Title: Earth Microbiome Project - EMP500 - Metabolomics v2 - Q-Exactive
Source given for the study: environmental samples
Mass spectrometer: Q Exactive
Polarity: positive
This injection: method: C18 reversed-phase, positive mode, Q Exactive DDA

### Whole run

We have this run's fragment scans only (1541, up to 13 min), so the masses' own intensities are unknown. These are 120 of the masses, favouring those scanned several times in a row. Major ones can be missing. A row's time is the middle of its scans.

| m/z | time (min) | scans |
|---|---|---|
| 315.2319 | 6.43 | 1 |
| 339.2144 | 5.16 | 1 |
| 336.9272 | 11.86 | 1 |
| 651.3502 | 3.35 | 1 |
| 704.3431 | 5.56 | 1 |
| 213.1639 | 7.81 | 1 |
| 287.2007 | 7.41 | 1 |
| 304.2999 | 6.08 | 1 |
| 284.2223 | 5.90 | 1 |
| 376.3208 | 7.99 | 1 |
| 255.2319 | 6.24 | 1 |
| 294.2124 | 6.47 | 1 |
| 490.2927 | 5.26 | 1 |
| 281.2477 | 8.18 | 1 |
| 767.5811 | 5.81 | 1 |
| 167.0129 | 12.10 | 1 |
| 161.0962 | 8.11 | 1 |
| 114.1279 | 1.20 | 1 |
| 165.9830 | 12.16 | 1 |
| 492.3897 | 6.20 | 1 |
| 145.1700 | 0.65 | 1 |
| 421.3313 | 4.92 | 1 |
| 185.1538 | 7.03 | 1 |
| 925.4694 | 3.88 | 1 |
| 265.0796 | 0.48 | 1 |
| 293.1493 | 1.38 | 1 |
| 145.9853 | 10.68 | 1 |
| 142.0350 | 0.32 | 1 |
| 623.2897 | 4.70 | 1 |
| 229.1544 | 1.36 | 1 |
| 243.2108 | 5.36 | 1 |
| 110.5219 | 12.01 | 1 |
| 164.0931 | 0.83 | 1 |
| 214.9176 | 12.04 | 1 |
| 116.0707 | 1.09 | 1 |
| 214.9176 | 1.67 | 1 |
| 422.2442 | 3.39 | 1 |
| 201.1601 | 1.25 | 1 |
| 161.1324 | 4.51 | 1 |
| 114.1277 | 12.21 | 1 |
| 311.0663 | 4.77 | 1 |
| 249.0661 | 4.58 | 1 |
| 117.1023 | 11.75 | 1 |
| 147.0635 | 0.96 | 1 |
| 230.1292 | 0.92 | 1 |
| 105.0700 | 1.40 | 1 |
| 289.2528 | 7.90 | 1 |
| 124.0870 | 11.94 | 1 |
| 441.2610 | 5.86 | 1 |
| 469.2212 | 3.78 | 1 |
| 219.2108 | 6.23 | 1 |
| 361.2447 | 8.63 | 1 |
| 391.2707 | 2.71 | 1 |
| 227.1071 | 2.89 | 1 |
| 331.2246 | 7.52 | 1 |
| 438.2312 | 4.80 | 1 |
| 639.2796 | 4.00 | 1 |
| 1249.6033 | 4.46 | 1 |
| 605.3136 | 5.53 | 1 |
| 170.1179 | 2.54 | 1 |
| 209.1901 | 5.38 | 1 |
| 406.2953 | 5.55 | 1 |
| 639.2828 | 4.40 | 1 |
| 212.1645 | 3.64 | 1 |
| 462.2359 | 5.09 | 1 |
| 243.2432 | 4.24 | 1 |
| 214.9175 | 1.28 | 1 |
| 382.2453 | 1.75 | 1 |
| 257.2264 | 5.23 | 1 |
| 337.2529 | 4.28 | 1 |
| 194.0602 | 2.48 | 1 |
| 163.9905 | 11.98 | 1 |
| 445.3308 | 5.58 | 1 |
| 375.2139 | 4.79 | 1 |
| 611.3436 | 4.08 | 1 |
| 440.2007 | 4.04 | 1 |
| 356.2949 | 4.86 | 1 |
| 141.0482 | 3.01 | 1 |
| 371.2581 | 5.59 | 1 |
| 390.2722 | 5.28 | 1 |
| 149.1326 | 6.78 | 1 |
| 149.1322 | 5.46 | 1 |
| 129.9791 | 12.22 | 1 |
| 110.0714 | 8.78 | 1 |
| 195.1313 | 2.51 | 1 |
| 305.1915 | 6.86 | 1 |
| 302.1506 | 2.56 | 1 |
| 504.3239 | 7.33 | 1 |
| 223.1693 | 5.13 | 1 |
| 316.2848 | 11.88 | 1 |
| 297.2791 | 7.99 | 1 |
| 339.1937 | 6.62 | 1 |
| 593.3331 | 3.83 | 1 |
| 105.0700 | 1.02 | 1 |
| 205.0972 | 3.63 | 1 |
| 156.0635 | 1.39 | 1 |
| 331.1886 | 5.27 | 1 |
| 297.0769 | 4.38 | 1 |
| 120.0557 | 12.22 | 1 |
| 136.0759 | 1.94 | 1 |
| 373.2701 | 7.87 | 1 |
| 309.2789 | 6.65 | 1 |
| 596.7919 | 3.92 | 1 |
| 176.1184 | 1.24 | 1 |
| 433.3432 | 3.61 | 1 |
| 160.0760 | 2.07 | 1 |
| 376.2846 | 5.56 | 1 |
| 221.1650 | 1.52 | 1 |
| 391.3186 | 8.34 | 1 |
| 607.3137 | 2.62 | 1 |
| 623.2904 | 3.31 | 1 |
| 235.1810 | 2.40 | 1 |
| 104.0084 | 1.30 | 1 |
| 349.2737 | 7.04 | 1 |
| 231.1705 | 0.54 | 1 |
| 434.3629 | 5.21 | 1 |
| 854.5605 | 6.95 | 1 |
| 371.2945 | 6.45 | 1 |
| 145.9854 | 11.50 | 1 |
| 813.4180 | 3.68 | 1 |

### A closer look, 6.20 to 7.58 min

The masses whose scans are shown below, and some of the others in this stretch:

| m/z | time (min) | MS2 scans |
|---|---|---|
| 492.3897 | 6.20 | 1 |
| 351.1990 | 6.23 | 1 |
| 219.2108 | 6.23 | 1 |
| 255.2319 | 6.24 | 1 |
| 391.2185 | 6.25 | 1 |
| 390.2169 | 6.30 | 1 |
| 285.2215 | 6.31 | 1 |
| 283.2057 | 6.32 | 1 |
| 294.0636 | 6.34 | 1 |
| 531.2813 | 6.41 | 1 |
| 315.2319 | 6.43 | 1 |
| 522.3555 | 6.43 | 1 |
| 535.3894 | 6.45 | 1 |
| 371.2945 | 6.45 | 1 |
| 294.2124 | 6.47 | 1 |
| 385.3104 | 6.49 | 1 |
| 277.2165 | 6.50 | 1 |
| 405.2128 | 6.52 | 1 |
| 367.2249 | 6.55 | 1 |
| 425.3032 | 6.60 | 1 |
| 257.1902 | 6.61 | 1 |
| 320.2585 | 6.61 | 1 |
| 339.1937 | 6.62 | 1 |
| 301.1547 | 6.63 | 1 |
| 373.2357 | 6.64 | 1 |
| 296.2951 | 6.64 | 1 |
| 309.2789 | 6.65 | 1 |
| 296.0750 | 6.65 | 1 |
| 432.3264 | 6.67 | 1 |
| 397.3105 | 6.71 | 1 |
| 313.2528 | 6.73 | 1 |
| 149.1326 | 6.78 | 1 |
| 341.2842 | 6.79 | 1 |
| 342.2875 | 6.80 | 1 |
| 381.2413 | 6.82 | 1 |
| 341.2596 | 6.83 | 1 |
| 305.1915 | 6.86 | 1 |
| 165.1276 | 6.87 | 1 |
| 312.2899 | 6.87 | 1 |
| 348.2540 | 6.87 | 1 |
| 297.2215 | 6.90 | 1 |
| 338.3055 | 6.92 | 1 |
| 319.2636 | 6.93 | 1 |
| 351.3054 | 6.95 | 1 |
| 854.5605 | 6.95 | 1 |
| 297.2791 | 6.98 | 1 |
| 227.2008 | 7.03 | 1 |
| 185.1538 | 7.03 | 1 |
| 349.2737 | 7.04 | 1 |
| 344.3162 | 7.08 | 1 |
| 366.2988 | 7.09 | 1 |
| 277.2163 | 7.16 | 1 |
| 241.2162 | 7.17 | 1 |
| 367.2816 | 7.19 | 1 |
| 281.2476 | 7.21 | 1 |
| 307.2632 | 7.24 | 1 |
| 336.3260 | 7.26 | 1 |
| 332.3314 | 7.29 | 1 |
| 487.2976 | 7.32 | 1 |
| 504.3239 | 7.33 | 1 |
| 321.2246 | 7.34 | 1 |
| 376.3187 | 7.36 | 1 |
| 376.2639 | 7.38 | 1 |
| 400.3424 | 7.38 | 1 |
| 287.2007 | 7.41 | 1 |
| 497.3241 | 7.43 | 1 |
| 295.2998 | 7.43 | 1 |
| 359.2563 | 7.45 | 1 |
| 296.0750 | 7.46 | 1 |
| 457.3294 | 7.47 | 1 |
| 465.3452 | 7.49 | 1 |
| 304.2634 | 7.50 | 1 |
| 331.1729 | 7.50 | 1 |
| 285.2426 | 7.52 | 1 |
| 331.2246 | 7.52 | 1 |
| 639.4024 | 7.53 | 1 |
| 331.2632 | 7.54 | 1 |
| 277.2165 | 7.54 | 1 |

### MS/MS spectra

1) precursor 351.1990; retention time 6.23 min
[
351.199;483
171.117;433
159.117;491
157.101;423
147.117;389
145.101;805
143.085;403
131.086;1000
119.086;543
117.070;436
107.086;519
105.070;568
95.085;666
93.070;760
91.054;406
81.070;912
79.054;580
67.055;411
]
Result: Ion formula probably C20H31O3S+. (p = 0.87).
Peak assignments: 67.055 C5H7+ | 79.054 C6H7+ | 81.070 C6H9+ | 91.054 C7H7+ | 93.070 C7H9+ | 95.085 C7H11+ | 105.070 C8H9+ | 107.086 C8H11+ | 117.070 C9H9+ | 119.086 C9H11+ | 131.086 C10H11+ | 143.085 C11H11+ | 145.101 C11H13+ | 147.117 C11H15+ | 157.101 C12H13+ | 159.117 C12H15+ | 171.117 C13H15+ | 351.199 C20H31O3S+ (precursor)

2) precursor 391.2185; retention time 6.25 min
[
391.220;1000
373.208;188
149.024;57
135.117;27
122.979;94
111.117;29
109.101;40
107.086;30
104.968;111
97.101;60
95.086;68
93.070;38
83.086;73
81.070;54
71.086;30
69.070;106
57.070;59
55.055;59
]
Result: Mass differences fit H2O to 373.208. By mass alone: 111.117 C8H15+, 109.101 C8H13+, 107.086 C8H11+, 97.101 C7H13+, 95.086 C7H11+, 93.070 C7H9+, 83.086 C6H11+, 81.070 C6H9+, 71.086 C5H11+, 69.070 C5H9+, 55.055 C4H7+.

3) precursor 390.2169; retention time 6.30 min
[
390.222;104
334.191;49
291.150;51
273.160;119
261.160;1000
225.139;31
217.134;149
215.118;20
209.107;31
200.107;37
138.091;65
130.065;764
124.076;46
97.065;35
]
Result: By mass alone: 138.091 C8H12NO+, 130.065 C9H8N+. Often a marker: 130.065 (indole methylene); isomers are possible.

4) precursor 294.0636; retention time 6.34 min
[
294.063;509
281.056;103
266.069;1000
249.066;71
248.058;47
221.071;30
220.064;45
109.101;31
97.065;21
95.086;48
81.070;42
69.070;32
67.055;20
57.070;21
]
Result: Mass differences fit CO to 266.069. Candidate ion formulas, none certain: C10H16NO7S+, score 0.54. Top candidate: [M+H]+ of C10H15NO7S. Assuming C10H16NO7S+: peaks explained: 266.069 C9H16NO6S+, 220.064 C8H14NO4S+, 95.086 C7H11+, 81.070 C6H9+.

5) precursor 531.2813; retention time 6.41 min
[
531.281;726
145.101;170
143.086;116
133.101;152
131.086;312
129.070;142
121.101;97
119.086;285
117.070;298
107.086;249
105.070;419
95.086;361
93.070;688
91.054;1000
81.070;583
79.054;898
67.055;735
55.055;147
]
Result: By mass alone: 145.101 C11H13+, 143.086 C11H11+, 133.101 C10H13+, 131.086 C10H11+, 129.070 C10H9+, 121.101 C9H13+, 119.086 C9H11+, 117.070 C9H9+, 107.086 C8H11+, 105.070 C8H9+, 95.086 C7H11+, 93.070 C7H9+, 91.054 C7H7+, 81.070 C6H9+, 79.054 C6H7+, 67.055 C5H7+, 55.055 C4H7+. Often a marker: 91.054 (benzyl or tropylium); isomers are possible. Candidate ion formulas, none certain: C26H43O11+, score 0.36; C27H47O6S2+, score 0.11.

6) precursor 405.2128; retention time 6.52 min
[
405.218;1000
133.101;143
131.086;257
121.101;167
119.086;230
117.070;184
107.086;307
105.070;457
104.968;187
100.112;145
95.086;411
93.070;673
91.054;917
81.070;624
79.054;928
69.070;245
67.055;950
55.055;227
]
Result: By mass alone: 133.101 C10H13+, 131.086 C10H11+, 121.101 C9H13+, 119.086 C9H11+, 117.070 C9H9+, 107.086 C8H11+, 105.070 C8H9+, 100.112 C6H14N+, 95.086 C7H11+, 93.070 C7H9+, 91.054 C7H7+, 81.070 C6H9+, 79.054 C6H7+, 69.070 C5H9+, 67.055 C5H7+. Often a marker: 91.054 (benzyl or tropylium); isomers are possible.

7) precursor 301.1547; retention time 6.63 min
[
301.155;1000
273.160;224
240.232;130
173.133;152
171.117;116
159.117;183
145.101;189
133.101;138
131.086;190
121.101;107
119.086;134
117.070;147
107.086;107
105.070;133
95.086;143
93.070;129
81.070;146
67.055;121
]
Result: Ion formula probably C17H21N2O3+. This spectrum alone may not be enough to confirm it. (p = 0.81).
Peak assignments: 67.055 C5H7+ | 81.070 C6H9+ | 93.070 C7H9+ | 95.086 C7H11+ | 105.070 C8H9+ | 107.086 C8H11+ | 117.070 C9H9+ | 119.086 C9H11+ | 121.101 C9H13+ | 131.086 C10H11+ | 133.101 C10H13+ | 145.101 C11H13+ | 159.117 C12H15+ | 171.117 C13H15+ | 173.133 C13H17+ | 273.160 C16H21N2O2+ | 301.155 C17H21N2O3+ (precursor)

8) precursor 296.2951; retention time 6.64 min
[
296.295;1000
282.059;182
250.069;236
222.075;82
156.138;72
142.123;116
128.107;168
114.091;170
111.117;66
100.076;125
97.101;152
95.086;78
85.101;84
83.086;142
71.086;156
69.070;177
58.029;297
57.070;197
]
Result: Ion formula probably C19H38NO+. This spectrum alone may not be enough to confirm it. (p = 0.72).
Peak assignments: 57.070 C4H9+ | 58.029 C2H4NO+ | 69.070 C5H9+ | 71.086 C5H11+ | 83.086 C6H11+ | 85.101 C6H13+ | 95.086 C7H11+ | 97.101 C7H13+ | 100.076 C5H10NO+ | 111.117 C8H15+ | 114.091 C6H12NO+ | 128.107 C7H14NO+ | 142.123 C8H16NO+ | 156.138 C9H18NO+ | 296.295 C19H38NO+ (precursor)

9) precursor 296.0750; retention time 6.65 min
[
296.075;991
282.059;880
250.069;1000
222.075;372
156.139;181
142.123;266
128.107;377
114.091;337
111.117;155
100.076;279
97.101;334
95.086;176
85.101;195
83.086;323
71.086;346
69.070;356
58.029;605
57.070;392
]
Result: Composition C16H11N2O4+; not identified further. The selected precursor is its M+1 isotope peak.

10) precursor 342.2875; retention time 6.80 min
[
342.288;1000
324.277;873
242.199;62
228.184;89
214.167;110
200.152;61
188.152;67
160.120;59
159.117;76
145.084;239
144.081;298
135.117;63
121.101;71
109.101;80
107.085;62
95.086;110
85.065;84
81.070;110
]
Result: Composition C24H37O+; not identified further. The selected precursor is its M+1 isotope peak.

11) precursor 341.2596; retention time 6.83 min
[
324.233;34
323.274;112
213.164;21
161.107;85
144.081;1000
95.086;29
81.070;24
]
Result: Ion C22H33N2O+, likely [M+H]+ of C22H32N2O; structure open. (p = 0.82). Class: Indoles and derivatives.
Peak assignments: 144.081 C10H10N+ | 161.107 C10H13N2+

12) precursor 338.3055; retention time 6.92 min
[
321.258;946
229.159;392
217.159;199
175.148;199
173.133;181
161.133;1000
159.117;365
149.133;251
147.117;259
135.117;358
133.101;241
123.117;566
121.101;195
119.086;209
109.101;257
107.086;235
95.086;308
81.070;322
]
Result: Ion formula probably C21H40NO2+. (p = 0.73).
Peak assignments: 81.070 C6H9+ | 95.086 C7H11+ | 107.086 C8H11+ | 109.101 C8H13+ | 119.086 C9H11+ | 121.101 C9H13+ | 123.117 C9H15+ | 133.101 C10H13+ | 135.117 C10H15+ | 147.117 C11H15+ | 149.133 C11H17+ | 159.117 C12H15+ | 161.133 C12H17+ | 173.133 C13H17+ | 175.148 C13H19+

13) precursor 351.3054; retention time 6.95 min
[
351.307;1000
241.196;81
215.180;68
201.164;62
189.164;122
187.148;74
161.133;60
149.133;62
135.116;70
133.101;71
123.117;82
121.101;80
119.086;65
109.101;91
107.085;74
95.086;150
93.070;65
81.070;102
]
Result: By mass alone: 161.133 C12H17+, 149.133 C11H17+, 133.101 C10H13+, 123.117 C9H15+, 121.101 C9H13+, 119.086 C9H11+, 109.101 C8H13+, 107.085 C8H11+, 95.086 C7H11+, 93.070 C7H9+, 81.070 C6H9+.

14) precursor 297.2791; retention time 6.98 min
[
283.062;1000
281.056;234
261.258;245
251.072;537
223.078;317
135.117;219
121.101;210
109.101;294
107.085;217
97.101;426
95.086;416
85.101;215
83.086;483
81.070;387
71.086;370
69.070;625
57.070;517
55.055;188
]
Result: Composition C19H37O2+; not identified further. (p = 1.00).
Peak assignments: 55.055 C4H7+ | 57.070 C4H9+ | 69.070 C5H9+ | 71.086 C5H11+ | 81.070 C6H9+ | 83.086 C6H11+ | 85.101 C6H13+ | 95.086 C7H11+ | 97.101 C7H13+ | 107.085 C8H11+ | 109.101 C8H13+ | 121.101 C9H13+ | 135.117 C10H15+ | 261.258 C19H33+

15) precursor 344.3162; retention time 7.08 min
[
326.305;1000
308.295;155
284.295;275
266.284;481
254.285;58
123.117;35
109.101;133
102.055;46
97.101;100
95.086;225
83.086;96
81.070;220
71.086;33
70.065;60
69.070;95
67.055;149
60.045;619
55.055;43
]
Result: [M+H]+ of Cer 20:0;O2, C20H41NO3. (p = 0.92).
Peak assignments: 55.055 C4H7+ | 60.045 C2H6NO+ | 67.055 C5H7+ | 69.070 C5H9+ | 70.065 C4H8N+ | 81.070 C6H9+ | 83.086 C6H11+ | 95.086 C7H11+ | 97.101 C7H13+ | 102.055 C4H8NO2+ | 109.101 C8H13+ | 254.285 C17H36N+ | 266.284 C18H36N+ | 284.295 C18H38NO+ | 308.295 C20H38NO+ | 326.305 C20H40NO2+

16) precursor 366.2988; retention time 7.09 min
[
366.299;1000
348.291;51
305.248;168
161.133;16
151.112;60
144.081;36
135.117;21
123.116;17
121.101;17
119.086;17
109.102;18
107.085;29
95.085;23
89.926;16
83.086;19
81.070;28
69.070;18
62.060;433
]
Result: Elutes with scan 15, and together they fit one molecule, C20H41NO3, as [M+H]+ there and [M+Na]+ here. Probably Cer 20:0;O2, C20H41NO3, as [M+Na]+. Another ion of the same compound would help confirm this. (p = 0.76).
Peak assignments: 62.060 C2H8NO+ | 69.070 C5H9+ | 81.070 C6H9+ | 83.086 C6H11+ | 95.085 C7H11+ | 107.085 C8H11+ | 109.102 C8H13+ | 135.117 C10H15+ | 151.112 C10H15O+ | 366.299 C20H41NNaO3+ (precursor)

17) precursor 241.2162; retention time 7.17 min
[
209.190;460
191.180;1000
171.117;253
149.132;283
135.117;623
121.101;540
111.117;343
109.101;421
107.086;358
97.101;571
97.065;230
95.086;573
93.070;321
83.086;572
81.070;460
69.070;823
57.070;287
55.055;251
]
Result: Ion C15H29O2+, likely [M+H]+ of C15H28O2; structure open. (p = 0.76). Class: Fatty Acyls.
Peak assignments: 55.055 C4H7+ | 57.070 C4H9+ | 69.070 C5H9+ | 81.070 C6H9+ | 83.086 C6H11+ | 93.070 C7H9+ | 95.086 C7H11+ | 97.065 C6H9O+ | 97.101 C7H13+ | 107.086 C8H11+ | 109.101 C8H13+ | 111.117 C8H15+ | 121.101 C9H13+ | 191.180 C14H23+ | 209.190 C14H25O+

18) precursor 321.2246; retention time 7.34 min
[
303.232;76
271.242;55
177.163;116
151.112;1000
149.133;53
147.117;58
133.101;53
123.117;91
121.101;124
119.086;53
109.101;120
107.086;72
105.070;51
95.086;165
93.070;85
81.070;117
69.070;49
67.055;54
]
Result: Candidate ion formulas, none certain: C20H33OS+, score 0.85. Assuming C20H33OS+: assigned product ions: 271.242 C20H31+, 177.163 C13H21+, 151.112 C10H15O+, 149.133 C11H17+, 147.117 C11H15+, 133.101 C10H13+, 123.117 C9H15+, 121.101 C9H13+, 119.086 C9H11+, 109.101 C8H13+, 107.086 C8H11+, 105.070 C8H9+, 95.086 C7H11+, 93.070 C7H9+, 81.070 C6H9+, 69.070 C5H9+, 67.055 C5H7+.

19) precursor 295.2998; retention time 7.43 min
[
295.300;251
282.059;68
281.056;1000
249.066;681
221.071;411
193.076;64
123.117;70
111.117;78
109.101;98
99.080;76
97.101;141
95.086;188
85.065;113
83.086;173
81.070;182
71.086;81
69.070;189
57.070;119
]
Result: Composition C20H39O+; not identified further. This scan alone may not settle the call.

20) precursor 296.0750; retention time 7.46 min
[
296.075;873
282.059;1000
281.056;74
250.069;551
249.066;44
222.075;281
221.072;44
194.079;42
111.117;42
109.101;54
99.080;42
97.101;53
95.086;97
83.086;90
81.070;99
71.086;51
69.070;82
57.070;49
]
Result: Composition C16H11N2O4+; not identified further. The selected precursor is its M+1 isotope peak.

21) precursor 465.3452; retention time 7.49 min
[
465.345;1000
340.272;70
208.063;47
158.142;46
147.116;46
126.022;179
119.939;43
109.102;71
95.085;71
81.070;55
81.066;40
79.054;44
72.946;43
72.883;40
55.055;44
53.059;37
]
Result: By mass alone: 95.085 C7H11+, 81.070 C6H9+, 79.054 C6H7+.

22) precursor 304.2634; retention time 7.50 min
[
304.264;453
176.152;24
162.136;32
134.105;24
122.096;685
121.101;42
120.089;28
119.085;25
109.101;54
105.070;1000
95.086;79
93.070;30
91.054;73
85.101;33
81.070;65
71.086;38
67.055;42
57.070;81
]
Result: Likely Phenylethylamide 303.3, CCCCCCCCCCCC(=O)NCCc1ccccc1 or a close isomer (C20H33NO, [M+H]+). (p = 0.74). Class: Fatty Acyls.
Peak assignments: 57.070 C4H9+ | 67.055 C5H7+ | 81.070 C6H9+ | 91.054 C7H7+ | 95.086 C7H11+ | 105.070 C8H9+ | 109.101 C8H13+ | 121.101 C9H13+ | 122.096 C8H12N+ | 304.264 C20H34NO+ (precursor)

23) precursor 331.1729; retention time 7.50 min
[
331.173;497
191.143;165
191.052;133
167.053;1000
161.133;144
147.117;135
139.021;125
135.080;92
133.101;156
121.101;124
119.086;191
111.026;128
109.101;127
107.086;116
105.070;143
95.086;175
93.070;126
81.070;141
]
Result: Ion formula probably C20H27O2S+. (p = 0.69).
Peak assignments: 81.070 C6H9+ | 93.070 C7H9+ | 95.086 C7H11+ | 105.070 C8H9+ | 107.086 C8H11+ | 109.101 C8H13+ | 111.026 C6H7S+ | 119.086 C9H11+ | 121.101 C9H13+ | 133.101 C10H13+ | 135.080 C9H11O+ | 139.021 C7H7OS+ | 147.117 C11H15+ | 161.133 C12H17+ | 167.053 C9H11OS+ | 191.052 C11H11OS+ | 191.143 C13H19O+ | 331.173 C20H27O2S+ (precursor)

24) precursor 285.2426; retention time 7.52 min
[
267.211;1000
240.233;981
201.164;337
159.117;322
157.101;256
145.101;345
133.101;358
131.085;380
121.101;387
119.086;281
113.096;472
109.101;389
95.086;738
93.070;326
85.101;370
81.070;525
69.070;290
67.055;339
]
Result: Ion formula probably C17H33O3+. (p = 0.84).
Peak assignments: 67.055 C5H7+ | 69.070 C5H9+ | 81.070 C6H9+ | 85.101 C6H13+ | 93.070 C7H9+ | 95.086 C7H11+ | 109.101 C8H13+ | 113.096 C7H13O+ | 119.086 C9H11+ | 121.101 C9H13+ | 131.085 C10H11+ | 133.101 C10H13+ | 145.101 C11H13+ | 201.164 C15H21+

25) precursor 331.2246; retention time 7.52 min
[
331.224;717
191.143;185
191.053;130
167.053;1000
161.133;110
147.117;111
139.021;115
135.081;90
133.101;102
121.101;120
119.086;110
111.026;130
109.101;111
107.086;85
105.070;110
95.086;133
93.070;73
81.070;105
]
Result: Composition C19H32NaO3+; not identified further. Another ion of the same compound would help confirm this.

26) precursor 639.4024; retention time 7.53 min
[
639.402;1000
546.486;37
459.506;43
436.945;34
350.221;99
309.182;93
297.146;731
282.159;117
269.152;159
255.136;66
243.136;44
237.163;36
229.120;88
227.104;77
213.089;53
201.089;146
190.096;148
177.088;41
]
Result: Candidate ion formulas, none certain: C40H56NaO5+, score 0.12.

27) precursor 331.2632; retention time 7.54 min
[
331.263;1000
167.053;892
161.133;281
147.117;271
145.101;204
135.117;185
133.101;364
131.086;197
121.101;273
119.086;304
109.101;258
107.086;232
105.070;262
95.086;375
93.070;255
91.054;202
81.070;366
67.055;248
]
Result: Composition C22H35O2+; not identified further. (p = 1.00). Class: Fatty Acyls.
Peak assignments: 67.055 C5H7+ | 81.070 C6H9+ | 91.054 C7H7+ | 93.070 C7H9+ | 95.086 C7H11+ | 105.070 C8H9+ | 107.086 C8H11+ | 109.101 C8H13+ | 119.086 C9H11+ | 121.101 C9H13+ | 131.086 C10H11+ | 133.101 C10H13+ | 135.117 C10H15+ | 145.101 C11H13+ | 147.117 C11H15+ | 161.133 C12H17+ | 331.263 C22H35O2+ (precursor)

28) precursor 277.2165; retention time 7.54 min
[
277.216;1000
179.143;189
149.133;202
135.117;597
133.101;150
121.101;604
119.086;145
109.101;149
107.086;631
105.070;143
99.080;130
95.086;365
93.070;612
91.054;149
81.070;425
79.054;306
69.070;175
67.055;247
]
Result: Composition C18H29O2+; not identified further. (p = 1.00).
Peak assignments: 67.055 C5H7+ | 69.070 C5H9+ | 79.054 C6H7+ | 81.070 C6H9+ | 91.054 C7H7+ | 93.070 C7H9+ | 95.086 C7H11+ | 99.080 C6H11O+ | 105.070 C8H9+ | 107.086 C8H11+ | 109.101 C8H13+ | 119.086 C9H11+ | 121.101 C9H13+ | 133.101 C10H13+ | 135.117 C10H15+ | 149.133 C11H17+ | 179.143 C12H19O+ | 277.216 C18H29O2+ (precursor)

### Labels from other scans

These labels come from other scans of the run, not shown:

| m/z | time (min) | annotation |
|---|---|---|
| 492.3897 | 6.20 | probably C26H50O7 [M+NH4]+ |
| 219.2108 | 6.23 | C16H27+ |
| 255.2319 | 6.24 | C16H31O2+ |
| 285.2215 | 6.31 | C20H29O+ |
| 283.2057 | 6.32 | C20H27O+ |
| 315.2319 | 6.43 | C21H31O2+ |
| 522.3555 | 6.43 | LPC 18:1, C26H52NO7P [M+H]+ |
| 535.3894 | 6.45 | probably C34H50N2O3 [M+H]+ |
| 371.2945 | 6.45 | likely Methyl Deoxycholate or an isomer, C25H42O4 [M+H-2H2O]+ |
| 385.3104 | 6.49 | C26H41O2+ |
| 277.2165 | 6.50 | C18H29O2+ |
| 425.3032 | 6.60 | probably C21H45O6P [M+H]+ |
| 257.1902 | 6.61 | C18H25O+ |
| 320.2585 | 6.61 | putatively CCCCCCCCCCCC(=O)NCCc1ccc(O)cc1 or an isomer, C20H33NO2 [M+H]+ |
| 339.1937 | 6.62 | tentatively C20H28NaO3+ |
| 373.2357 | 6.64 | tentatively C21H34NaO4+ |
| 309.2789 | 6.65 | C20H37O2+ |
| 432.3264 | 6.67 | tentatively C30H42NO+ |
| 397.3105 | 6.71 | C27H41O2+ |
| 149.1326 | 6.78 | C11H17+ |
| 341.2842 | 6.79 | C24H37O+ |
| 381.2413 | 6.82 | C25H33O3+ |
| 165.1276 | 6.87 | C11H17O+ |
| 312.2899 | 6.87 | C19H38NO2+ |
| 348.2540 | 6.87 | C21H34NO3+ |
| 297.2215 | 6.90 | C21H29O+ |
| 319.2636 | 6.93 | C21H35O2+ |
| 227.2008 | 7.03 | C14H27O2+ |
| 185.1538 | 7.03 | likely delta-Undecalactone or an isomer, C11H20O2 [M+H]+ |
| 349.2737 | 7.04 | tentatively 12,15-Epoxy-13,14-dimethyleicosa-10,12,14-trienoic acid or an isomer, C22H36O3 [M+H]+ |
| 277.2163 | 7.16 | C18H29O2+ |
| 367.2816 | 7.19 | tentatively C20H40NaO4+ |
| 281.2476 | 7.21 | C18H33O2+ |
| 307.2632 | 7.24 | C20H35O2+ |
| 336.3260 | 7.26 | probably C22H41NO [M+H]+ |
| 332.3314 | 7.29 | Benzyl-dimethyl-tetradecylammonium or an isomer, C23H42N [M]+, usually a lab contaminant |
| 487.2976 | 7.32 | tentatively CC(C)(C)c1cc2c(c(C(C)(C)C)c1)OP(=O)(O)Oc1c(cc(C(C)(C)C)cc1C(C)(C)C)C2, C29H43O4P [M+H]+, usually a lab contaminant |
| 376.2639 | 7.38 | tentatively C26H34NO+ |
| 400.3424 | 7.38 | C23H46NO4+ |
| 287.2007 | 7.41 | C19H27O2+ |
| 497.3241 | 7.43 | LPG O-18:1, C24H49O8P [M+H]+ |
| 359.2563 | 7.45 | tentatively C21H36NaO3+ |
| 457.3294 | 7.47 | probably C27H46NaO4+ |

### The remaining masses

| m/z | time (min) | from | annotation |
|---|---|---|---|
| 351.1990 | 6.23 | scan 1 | tentatively C20H31O3S+ |
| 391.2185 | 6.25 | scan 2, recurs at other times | unknown (perhaps background, or a peak's tail) |
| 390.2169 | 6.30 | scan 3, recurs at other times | unknown (perhaps background, or a peak's tail) |
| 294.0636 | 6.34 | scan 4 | unknown |
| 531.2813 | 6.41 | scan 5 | unknown |
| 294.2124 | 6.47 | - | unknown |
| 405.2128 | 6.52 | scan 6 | unknown |
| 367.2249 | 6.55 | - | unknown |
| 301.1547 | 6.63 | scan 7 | tentatively C17H21N2O3+ |
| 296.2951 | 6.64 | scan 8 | tentatively C19H38NO+ |
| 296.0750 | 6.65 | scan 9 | perhaps an isotope peak of C16H11N2O4+ |
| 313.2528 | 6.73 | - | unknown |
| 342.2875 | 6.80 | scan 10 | perhaps an isotope peak of C24H37O+ |
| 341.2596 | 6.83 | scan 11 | probably C22H32N2O [M+H]+ |
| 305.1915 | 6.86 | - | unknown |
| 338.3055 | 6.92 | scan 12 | tentatively C21H40NO2+ |
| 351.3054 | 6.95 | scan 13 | unknown |
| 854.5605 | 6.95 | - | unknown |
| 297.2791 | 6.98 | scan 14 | C19H37O2+ |
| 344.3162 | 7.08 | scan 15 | Cer 20:0;O2, C20H41NO3 [M+H]+ |
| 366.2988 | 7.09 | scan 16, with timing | probably [M+Na]+ of the molecule that gives 344.3162 (Cer 20:0;O2) |
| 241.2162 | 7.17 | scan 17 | probably C15H28O2 [M+H]+ |
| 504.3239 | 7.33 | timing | probably [M+NH4]+ of the molecule that gives 487.2976 (C29H43O4P), usually a lab contaminant |
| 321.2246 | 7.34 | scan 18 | unknown |
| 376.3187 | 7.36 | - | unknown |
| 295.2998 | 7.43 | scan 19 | probably C20H39O+ |
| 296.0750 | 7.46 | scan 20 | perhaps an isotope peak of C16H11N2O4+ |
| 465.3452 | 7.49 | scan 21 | unknown |
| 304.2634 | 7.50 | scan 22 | likely Phenylethylamide 303.3 or an isomer, C20H33NO [M+H]+ |
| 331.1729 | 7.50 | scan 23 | tentatively C20H27O2S+ |
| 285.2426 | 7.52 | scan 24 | tentatively C17H33O3+ |
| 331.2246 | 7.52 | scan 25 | probably C19H32NaO3+ |
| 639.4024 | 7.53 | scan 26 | unknown |
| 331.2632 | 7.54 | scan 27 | C22H35O2+ |
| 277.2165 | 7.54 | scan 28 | C18H29O2+ |

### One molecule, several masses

- At 7.08 min, 2 masses probably come from one molecule, Cer 20:0;O2 (C20H41NO3): 344.3162 [M+H]+ and 366.2988 [M+Na]+.
- At 7.32 min, 2 masses probably come from one molecule, tentatively CC(C)(C)c1cc2c(c(C(C)(C)C)c1)OP(=O)(O)Oc1c(cc(C(C)(C)C)cc1C(C)(C)C)C2 (C29H43O4P), usually a lab contaminant: 487.2976 [M+H]+ and 504.3239 [M+NH4]+.